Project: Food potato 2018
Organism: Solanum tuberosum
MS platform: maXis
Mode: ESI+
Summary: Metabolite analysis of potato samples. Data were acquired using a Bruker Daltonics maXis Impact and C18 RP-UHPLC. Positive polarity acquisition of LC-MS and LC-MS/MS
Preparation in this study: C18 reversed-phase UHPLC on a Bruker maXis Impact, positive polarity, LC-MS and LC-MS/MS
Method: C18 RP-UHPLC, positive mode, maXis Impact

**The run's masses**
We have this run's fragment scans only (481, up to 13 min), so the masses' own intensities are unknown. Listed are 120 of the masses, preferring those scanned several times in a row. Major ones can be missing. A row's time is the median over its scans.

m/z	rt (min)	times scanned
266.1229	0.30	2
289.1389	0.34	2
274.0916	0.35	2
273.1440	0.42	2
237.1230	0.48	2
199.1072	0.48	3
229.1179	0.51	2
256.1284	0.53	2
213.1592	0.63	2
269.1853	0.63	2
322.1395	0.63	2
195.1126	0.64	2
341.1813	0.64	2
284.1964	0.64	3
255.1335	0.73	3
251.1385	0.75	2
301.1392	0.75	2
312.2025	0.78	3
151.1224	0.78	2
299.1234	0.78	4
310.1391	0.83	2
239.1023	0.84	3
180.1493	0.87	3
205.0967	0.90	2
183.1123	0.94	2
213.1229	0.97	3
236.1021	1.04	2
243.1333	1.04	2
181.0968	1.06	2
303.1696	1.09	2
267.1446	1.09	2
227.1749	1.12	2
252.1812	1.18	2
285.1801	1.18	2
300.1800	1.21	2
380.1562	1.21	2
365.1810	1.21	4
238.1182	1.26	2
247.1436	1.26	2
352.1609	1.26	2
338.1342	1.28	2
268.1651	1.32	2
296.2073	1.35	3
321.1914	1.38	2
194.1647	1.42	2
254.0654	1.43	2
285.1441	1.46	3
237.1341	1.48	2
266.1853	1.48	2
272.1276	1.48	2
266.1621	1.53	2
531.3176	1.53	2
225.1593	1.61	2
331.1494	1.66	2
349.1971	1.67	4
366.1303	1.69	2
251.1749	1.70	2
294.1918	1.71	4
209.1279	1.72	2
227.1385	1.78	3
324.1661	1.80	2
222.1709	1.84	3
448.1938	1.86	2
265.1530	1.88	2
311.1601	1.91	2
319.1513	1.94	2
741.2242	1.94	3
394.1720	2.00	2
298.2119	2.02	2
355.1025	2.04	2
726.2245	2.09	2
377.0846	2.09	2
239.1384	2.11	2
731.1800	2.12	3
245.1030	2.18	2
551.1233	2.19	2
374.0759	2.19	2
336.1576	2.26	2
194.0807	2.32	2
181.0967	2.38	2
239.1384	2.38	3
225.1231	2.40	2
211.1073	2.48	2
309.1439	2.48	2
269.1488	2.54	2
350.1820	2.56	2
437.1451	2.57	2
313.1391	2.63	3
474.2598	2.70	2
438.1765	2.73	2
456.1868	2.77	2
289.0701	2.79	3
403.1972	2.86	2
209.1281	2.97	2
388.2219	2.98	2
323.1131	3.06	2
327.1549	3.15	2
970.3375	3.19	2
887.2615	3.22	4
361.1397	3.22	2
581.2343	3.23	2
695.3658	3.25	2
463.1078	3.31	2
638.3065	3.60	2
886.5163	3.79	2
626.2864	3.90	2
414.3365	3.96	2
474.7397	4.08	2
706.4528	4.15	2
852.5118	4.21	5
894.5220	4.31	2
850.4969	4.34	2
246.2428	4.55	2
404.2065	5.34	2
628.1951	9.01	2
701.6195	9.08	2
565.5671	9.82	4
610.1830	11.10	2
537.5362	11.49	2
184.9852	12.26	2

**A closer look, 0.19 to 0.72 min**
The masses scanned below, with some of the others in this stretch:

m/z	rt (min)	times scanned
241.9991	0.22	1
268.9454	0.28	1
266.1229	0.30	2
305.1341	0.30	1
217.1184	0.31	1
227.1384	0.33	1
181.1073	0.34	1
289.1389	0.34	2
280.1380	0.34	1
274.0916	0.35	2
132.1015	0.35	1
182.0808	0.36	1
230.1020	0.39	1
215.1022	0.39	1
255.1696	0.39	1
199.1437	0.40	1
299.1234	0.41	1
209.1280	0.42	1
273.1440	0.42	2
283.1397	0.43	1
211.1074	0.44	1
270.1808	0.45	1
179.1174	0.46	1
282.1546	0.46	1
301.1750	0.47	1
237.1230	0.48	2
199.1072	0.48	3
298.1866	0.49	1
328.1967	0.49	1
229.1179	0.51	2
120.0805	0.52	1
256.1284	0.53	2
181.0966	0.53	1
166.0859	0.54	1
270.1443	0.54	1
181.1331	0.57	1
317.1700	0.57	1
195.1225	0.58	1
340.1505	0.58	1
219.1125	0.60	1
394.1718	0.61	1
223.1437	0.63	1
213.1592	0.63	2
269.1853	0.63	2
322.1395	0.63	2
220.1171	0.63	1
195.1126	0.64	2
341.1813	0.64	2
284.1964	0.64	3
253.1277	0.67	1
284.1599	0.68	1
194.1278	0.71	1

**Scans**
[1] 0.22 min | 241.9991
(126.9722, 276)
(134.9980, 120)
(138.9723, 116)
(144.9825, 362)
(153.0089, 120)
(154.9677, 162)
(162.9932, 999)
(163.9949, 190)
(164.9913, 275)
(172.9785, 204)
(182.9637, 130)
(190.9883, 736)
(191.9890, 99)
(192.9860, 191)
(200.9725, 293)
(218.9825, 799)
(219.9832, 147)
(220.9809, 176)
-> Likely inorganic or metal-containing ion.

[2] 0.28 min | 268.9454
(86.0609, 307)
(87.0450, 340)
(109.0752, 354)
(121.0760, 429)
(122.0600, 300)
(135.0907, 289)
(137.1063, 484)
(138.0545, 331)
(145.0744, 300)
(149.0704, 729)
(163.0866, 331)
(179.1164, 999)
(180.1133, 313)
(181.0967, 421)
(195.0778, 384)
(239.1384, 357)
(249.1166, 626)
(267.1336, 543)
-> Formula: undetermined. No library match.

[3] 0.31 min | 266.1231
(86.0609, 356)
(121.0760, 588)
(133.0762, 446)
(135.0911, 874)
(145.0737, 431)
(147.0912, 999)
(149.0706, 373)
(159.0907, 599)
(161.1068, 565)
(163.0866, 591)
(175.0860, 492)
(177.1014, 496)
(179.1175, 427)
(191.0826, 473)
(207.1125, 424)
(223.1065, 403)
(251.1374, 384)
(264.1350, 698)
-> The ion is C10H20NO7+. A better scan would help confirm this. Some main peaks are unassigned, so the spectrum may be mixed.

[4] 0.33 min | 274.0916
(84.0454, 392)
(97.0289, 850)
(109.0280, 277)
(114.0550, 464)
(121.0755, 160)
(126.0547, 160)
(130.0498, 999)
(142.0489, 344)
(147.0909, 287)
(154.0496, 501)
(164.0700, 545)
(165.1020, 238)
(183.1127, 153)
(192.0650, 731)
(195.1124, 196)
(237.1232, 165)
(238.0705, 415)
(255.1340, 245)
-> C11H16NO7+; most likely C11H15NO7 as [M+H]+. No structure assigned.
Peak assignments:
97.0289 = C5H5O2+
109.0280 = C6H5O2+
114.0550 = C5H8NO2+
126.0547 = C6H8NO2+
130.0498 = C5H8NO3+
142.0489 = C6H8NO3+
154.0496 = C7H8NO3+
164.0700 = C9H10NO2+
192.0650 = C10H10NO3+
238.0705 = C11H12NO5+
Possible structures for C11H17NO8 [M+H-H2O]+ (probability):
O=C(O)C1CCC(=O)N1CC1(O)OCC(O)C(O)C1O (0.08)
N-Fructosyl pyroglutamate, O=C(O)C1CCC(=O)N1CC1(O)OC(CO)C(O)C1O (0.07)
other (0.85)

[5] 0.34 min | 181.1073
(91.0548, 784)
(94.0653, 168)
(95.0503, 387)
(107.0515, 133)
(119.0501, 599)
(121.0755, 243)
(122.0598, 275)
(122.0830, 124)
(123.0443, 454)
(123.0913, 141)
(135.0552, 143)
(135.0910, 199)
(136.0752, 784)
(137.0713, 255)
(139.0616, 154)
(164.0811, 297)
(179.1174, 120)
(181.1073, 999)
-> Ion formula probably C8H13N4O+.

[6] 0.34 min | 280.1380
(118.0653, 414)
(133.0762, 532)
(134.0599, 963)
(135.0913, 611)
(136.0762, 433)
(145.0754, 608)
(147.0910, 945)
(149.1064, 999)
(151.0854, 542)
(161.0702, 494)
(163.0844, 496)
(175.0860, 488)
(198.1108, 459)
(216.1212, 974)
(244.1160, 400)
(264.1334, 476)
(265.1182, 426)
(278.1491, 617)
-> Losses from the precursor: 2 H2O to 244.1160, CH2O2 + H2O to 216.1212. Fragments with one fitting formula: 149.1064 C9H13N2+, 145.0754 C9H9N2+, 136.0762 C8H10NO+, 118.0653 C8H8N+. Formula: undetermined. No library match.

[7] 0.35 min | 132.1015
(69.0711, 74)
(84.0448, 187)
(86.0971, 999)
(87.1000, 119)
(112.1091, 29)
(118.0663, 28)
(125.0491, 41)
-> [M+H]+ of C6H13NO2; a weak lead is Leucine, CC(C)CC(N)C(=O)O or something close to it. Likely class: Carboxylic acids and derivatives.
Peak assignments:
84.0448 = C4H6NO+
86.0971 = C5H12N+

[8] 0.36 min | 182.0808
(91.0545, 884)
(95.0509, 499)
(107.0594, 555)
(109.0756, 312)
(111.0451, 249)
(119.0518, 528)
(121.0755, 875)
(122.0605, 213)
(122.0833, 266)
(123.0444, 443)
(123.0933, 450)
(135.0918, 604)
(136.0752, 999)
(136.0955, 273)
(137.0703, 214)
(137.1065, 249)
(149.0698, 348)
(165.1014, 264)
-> The ion is C9H12NO3+. Some main peaks are unassigned, so the spectrum may be mixed.

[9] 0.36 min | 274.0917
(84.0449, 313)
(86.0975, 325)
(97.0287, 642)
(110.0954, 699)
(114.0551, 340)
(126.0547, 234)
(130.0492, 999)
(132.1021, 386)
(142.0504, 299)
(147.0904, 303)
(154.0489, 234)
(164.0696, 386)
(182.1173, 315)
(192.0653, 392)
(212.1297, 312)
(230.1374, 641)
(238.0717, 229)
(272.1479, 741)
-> Ion formula probably C11H16NO7+.
Peak assignments:
84.0449 = C4H6NO+
97.0287 = C5H5O2+
110.0954 = C7H12N+
114.0551 = C5H8NO2+
126.0547 = C6H8NO2+
130.0492 = C5H8NO3+
142.0504 = C6H8NO3+
154.0489 = C7H8NO3+
164.0696 = C9H10NO2+
192.0653 = C10H10NO3+
238.0717 = C11H12NO5+

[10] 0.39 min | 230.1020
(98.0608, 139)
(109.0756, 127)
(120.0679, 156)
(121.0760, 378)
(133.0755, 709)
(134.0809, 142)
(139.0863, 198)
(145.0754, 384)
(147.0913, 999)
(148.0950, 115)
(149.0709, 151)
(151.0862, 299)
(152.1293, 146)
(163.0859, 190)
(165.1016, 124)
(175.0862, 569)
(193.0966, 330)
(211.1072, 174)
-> Ion formula probably C10H16NO5+. This spectrum alone may not be enough to confirm it. Some main peaks are unassigned, so the spectrum may be mixed.

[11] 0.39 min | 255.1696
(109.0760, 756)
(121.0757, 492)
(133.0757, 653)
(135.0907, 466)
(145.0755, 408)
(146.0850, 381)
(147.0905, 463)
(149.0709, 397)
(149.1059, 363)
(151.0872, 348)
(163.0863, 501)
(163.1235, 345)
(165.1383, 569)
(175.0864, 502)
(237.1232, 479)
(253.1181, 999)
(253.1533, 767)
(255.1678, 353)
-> Fragments with one fitting formula: 165.1383 C10H17N2+, 121.0757 C7H9N2+, 109.0760 C6H9N2+. Formula: undetermined. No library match.

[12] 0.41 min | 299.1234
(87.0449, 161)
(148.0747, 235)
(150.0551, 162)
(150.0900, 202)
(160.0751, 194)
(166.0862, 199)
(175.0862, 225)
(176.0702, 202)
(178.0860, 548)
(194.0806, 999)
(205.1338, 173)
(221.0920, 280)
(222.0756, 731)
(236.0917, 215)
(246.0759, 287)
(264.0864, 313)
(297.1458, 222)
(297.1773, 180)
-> Ion formula probably C13H19N2O6+.
Peak assignments:
87.0449 = C4H7O2+
148.0747 = C9H10NO+
150.0551 = C8H8NO2+
150.0900 = C9H12NO+
160.0751 = C10H10NO+
166.0862 = C9H12NO2+
175.0862 = C10H11N2O+
176.0702 = C10H10NO2+
178.0860 = C10H12NO2+
194.0806 = C10H12NO3+
221.0920 = C11H13N2O3+
222.0756 = C11H12NO4+
236.0917 = C12H14NO4+
246.0759 = C13H12NO4+
264.0864 = C13H14NO5+

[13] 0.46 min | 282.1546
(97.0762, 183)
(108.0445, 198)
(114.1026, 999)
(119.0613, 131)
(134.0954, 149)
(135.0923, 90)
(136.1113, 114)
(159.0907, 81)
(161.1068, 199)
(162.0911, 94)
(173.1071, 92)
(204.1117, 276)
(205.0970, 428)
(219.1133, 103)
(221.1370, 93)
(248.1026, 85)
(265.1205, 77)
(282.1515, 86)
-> Fragments with one fitting formula: 97.0762 C5H9N2+. Formula: undetermined. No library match.

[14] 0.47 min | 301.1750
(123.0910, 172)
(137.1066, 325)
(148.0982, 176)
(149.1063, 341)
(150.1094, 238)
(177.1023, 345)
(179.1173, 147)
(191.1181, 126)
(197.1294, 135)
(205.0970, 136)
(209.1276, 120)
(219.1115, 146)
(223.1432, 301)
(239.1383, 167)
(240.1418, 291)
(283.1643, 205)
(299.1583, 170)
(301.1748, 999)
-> Ion formula probably C14H25N2O5+.
Peak assignments:
123.0910 = C7H11N2+
137.1066 = C8H13N2+
148.0982 = C9H12N2+•
149.1063 = C9H13N2+
179.1173 = C10H15N2O+
191.1181 = C11H15N2O+
205.0970 = C11H13N2O2+
209.1276 = C11H17N2O2+
219.1115 = C12H15N2O2+
223.1432 = C12H19N2O2+
239.1383 = C12H19N2O3+
283.1643 = C14H23N2O4+
301.1748 = C14H25N2O5+ (precursor)
Possible structures for C14H24N2O5 [M+H]+ (probability):
CC12CN3CC(C)(CN(C1)C3C(O)C(O)C(O)CO)C2=O (0.23)
other (0.77)

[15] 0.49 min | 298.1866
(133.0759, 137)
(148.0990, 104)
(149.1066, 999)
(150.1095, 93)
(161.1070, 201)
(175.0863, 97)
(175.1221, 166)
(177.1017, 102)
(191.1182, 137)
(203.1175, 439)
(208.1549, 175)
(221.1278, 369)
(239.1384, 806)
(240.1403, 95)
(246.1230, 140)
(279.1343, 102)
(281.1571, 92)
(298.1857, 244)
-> Ion formula probably C13H24N5O3+.
Peak assignments:
133.0759 = C8H9N2+
148.0990 = C9H12N2+•
149.1066 = C9H13N2+
161.1070 = C10H13N2+
175.0863 = C10H11N2O+
175.1221 = C11H15N2+
177.1017 = C10H13N2O+
191.1182 = C11H15N2O+
203.1175 = C12H15N2O+
208.1549 = C10H18N5+
221.1278 = C12H17N2O2+
239.1384 = C12H19N2O3+
298.1857 = C13H24N5O3+ (precursor)

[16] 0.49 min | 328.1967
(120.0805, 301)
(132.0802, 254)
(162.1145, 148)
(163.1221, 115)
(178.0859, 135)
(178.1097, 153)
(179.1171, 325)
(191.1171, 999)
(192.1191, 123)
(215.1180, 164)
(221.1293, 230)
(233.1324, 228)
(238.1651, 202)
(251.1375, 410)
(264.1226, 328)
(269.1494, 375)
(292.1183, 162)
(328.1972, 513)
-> Ranked ion formulas (unconfirmed): C14H26N5O4+, score 0.66. The first would be C14H25N5O4 as [M+H]+. Assuming C14H26N5O4+: assigned product ions: 269.1494 C13H21N2O4+, 251.1375 C13H19N2O3+, 238.1651 C11H20N5O+, 221.1293 C12H17N2O2+, 215.1180 C13H15N2O+, 191.1171 C11H15N2O+, 179.1171 C10H15N2O+, 178.0859 C10H12NO2+, 163.1221 C10H15N2+, 132.0802 C9H10N+, 120.0805 C8H10N+. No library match.

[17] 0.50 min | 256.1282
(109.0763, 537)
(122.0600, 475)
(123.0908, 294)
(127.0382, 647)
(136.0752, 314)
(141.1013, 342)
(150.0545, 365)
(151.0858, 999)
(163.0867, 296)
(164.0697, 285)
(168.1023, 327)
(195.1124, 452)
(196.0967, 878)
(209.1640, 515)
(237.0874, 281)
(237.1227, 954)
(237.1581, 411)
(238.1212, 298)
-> Fragments with one fitting formula: 123.0908 C7H11N2+, 109.0763 C6H9N2+. Formula: undetermined. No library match.

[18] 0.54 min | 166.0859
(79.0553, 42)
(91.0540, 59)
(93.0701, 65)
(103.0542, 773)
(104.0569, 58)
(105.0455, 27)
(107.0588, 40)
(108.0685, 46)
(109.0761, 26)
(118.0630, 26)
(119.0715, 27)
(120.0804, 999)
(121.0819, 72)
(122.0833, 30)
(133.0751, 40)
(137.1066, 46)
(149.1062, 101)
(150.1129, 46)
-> C9H12NO2+; most likely C9H11NO2 as [M+H]+. No structure assigned. A better scan would help confirm this.
Peak assignments:
91.0540 = C7H7+
93.0701 = C7H9+
103.0542 = C8H7+
120.0804 = C8H10N+

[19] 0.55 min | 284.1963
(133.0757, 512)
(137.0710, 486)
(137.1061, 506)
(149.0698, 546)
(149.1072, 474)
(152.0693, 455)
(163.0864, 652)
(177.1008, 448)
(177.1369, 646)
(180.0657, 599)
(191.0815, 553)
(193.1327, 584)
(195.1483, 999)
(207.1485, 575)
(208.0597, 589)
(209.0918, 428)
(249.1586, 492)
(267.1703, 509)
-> C14H26N3O3+; most likely C14H25N3O3 as [M+H]+. No structure assigned. A better scan would help confirm this.
Peak assignments:
133.0757 = C8H9N2+
137.0710 = C7H9N2O+
137.1061 = C8H13N2+
149.0698 = C8H9N2O+
149.1072 = C9H13N2+
152.0693 = C8H10NO2+
193.1327 = C11H17N2O+
195.1483 = C11H19N2O+
207.1485 = C12H19N2O+
249.1586 = C14H21N2O2+
267.1703 = C14H23N2O3+

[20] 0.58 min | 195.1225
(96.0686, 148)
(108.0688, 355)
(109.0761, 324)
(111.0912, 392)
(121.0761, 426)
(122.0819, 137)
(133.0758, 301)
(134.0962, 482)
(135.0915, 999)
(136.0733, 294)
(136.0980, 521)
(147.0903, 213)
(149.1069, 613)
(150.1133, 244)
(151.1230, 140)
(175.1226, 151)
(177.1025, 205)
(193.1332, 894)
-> Fragments with one fitting formula: 151.1230 C9H15N2+, 149.1069 C9H13N2+, 133.0758 C8H9N2+, 111.0912 C6H11N2+, 109.0761 C6H9N2+. Formula: undetermined. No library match.

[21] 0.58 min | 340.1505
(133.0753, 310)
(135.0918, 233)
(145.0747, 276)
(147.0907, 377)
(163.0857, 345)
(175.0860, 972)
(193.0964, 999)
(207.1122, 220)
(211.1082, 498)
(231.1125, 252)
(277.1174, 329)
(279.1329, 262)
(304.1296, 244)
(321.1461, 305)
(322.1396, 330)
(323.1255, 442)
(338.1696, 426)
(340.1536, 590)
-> C15H22N3O6+; most likely C15H21N3O6 as [M+H]+. No structure assigned. A better scan would help confirm this.
Peak assignments:
133.0753 = C8H9N2+
145.0747 = C9H9N2+
163.0857 = C9H11N2O+
175.0860 = C10H11N2O+
193.0964 = C10H13N2O2+
207.1122 = C11H15N2O2+
211.1082 = C10H15N2O3+
231.1125 = C13H15N2O2+
277.1174 = C14H17N2O4+
279.1329 = C14H19N2O4+
304.1296 = C15H18N3O4+
322.1396 = C15H20N3O5+

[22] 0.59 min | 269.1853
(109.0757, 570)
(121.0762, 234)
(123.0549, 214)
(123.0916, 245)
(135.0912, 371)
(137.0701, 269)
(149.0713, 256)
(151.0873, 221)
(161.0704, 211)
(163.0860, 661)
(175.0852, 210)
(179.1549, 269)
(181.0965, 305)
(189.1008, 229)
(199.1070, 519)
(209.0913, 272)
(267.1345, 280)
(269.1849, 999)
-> Fragments with one fitting formula: 123.0916 C7H11N2+, 109.0757 C6H9N2+. Ranked ion formulas (unconfirmed): C14H25N2O3+, score 0.28. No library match.

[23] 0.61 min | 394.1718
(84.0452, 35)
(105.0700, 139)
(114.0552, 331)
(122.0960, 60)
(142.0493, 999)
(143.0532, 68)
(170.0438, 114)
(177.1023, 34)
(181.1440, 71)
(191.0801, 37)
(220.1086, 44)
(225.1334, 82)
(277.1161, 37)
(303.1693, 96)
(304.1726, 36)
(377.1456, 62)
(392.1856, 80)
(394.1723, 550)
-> C17H24N5O6+; most likely C17H23N5O6 as [M+H]+. No structure assigned.
Peak assignments:
105.0700 = C8H9+
114.0552 = C5H8NO2+
122.0960 = C8H12N+
142.0493 = C6H8NO3+
170.0438 = C7H8NO4+
181.1440 = C9H17N4+
377.1456 = C17H21N4O6+
394.1723 = C17H24N5O6+ (precursor)

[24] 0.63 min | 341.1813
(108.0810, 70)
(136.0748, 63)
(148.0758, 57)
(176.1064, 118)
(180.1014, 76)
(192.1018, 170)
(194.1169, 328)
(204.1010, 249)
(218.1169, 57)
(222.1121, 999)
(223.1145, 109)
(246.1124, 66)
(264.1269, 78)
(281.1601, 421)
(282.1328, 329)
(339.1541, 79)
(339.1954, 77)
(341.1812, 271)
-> Losses from the precursor: C2H4O2 to 281.1601. Ranked ion formulas (unconfirmed): C15H25N4O5+, score 0.62. The first would be C15H24N4O5 as [M+H]+. Assuming C15H25N4O5+: fragment formulas: 282.1328 C14H20NO5+, 281.1601 C13H21N4O3+, 246.1124 C14H16NO3+, 222.1121 C12H16NO3+, 218.1169 C13H16NO2+, 204.1010 C12H14NO2+, 194.1169 C11H16NO2+, 192.1018 C11H14NO2+, 180.1014 C10H14NO2+, 176.1064 C11H14NO+, 148.0758 C9H10NO+, 136.0748 C8H10NO+, 108.0810 C7H10N+. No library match.

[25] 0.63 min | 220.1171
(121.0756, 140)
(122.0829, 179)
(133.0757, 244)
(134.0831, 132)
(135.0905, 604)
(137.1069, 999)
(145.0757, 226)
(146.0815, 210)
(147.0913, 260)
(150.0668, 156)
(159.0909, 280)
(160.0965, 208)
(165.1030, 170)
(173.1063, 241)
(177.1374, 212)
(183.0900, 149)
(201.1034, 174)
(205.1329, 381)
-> The ion is C9H18NO5+. A better scan would help confirm this. Some main peaks are unassigned, so the spectrum may be mixed.

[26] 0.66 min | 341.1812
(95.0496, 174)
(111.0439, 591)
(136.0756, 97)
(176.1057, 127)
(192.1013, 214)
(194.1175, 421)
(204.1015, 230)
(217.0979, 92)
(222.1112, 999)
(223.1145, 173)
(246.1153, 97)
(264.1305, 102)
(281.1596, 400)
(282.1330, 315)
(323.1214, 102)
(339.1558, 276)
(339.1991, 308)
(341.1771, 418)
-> Losses from the precursor: C2H4O2 to 281.1596. Fragments with one fitting formula: 95.0496 C6H7O+. Formula: undetermined. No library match.

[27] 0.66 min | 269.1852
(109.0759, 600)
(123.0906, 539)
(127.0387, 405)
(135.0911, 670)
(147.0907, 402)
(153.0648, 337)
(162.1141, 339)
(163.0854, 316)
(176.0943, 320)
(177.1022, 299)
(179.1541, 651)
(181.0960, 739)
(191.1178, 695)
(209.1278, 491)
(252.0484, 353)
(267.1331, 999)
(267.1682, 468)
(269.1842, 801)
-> Fragments with one fitting formula: 109.0759 C6H9N2+. Formula: undetermined. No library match.

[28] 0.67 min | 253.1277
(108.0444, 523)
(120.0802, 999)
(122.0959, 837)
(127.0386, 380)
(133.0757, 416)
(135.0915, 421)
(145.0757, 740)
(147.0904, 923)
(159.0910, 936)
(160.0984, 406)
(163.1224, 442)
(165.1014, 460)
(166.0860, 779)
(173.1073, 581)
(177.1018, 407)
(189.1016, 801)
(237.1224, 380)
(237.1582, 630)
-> Ion formula probably C11H17N4O3+. A better scan would help confirm this.
Peak assignments:
108.0444 = C6H6NO+
120.0802 = C8H10N+
122.0959 = C8H12N+
127.0386 = C6H7O3+
133.0757 = C8H9N2+
145.0757 = C9H9N2+
159.0910 = C10H11N2+
160.0984 = C10H12N2+•
163.1224 = C10H15N2+
165.1014 = C9H13N2O+
166.0860 = C9H12NO2+
177.1018 = C10H13N2O+

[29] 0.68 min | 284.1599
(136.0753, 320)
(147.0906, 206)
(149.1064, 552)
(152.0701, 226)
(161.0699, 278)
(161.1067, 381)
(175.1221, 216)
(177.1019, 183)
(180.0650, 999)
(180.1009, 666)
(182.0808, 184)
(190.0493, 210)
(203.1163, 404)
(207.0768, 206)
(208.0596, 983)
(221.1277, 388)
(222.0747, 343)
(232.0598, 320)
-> Ion formula probably C13H22N3O4+. A better scan would help confirm this.
Peak assignments:
136.0753 = C8H10NO+
149.1064 = C9H13N2+
152.0701 = C8H10NO2+
161.1067 = C10H13N2+
175.1221 = C11H15N2+
177.1019 = C10H13N2O+
180.0650 = C9H10NO3+
180.1009 = C10H14NO2+
182.0808 = C9H12NO3+
203.1163 = C12H15N2O+
207.0768 = C10H11N2O3+
221.1277 = C12H17N2O2+

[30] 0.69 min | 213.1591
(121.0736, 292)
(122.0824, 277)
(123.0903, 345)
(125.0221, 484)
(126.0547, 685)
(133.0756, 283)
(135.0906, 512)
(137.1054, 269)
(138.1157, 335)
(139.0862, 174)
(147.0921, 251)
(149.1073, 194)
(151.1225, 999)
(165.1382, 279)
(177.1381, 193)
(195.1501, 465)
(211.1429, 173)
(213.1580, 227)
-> C11H21N2O2+; most likely C11H20N2O2 as [M+H]+. No structure assigned.
Peak assignments:
123.0903 = C7H11N2+
126.0547 = C6H8NO2+
133.0756 = C8H9N2+
139.0862 = C7H11N2O+
149.1073 = C9H13N2+
151.1225 = C9H15N2+
165.1382 = C10H17N2+
177.1381 = C11H17N2+
213.1580 = C11H21N2O2+ (precursor)

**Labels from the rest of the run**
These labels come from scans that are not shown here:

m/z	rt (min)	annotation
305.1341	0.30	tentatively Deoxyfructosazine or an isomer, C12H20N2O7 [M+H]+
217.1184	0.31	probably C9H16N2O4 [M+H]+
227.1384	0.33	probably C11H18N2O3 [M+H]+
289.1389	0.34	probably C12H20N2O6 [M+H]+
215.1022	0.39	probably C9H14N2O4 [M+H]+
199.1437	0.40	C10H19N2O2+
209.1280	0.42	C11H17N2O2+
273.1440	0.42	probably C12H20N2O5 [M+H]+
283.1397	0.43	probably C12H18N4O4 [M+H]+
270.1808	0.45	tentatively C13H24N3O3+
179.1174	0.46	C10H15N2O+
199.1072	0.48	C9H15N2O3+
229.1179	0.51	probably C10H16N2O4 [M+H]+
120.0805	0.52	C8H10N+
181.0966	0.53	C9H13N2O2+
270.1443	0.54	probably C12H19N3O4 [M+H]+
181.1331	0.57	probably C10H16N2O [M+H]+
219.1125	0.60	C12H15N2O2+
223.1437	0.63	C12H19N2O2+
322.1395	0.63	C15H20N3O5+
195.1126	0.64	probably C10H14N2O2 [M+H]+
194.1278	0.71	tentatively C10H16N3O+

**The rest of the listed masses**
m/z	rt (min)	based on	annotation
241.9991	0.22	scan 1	probably an inorganic or metal-containing ion
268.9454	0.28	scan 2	not assigned
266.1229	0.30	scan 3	probably C10H20NO7+ (the spectrum may be mixed)
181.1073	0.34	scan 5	tentatively C8H13N4O+
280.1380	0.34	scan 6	not assigned
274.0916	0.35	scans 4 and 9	probably C11H15NO7 [M+H]+
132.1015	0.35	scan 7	tentatively Leucine or an isomer, C6H13NO2 [M+H]+
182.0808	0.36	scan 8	probably C9H12NO3+ (the spectrum may be mixed)
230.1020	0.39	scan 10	tentatively C10H16NO5+ (the spectrum may be mixed)
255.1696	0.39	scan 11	not assigned
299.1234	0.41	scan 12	tentatively C13H19N2O6+
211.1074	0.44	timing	probably [M+H-H2O]+ of the molecule that gives 229.1179 (C10H16N2O4)
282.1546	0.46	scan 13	not assigned
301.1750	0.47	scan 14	tentatively C14H25N2O5+
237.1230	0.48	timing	probably [M+H-2H2O]+ of the molecule that gives 273.1440 (C12H20N2O5)
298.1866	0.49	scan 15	tentatively C13H24N5O3+
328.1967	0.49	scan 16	not assigned
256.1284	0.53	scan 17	not assigned
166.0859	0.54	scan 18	probably C9H11NO2 [M+H]+
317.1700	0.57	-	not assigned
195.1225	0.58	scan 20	not assigned
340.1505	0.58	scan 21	probably C15H21N3O6 [M+H]+
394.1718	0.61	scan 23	probably C17H23N5O6 [M+H]+
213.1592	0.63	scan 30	probably C11H20N2O2 [M+H]+
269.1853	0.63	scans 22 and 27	not assigned
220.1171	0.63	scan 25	probably C9H18NO5+ (the spectrum may be mixed)
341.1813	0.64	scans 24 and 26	not assigned
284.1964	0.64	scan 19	probably C14H25N3O3 [M+H]+
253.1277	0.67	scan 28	tentatively C11H17N4O3+
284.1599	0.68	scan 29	tentatively C13H22N3O4+

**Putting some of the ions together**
- At 0.42 min, 2 masses probably come from one molecule, C12H20N2O5: 273.1440 [M+H]+ and 237.1230 [M+H-2H2O]+.
- At 0.51 min, 2 masses probably come from one molecule, C10H16N2O4: 229.1179 [M+H]+ and 211.1074 [M+H-H2O]+.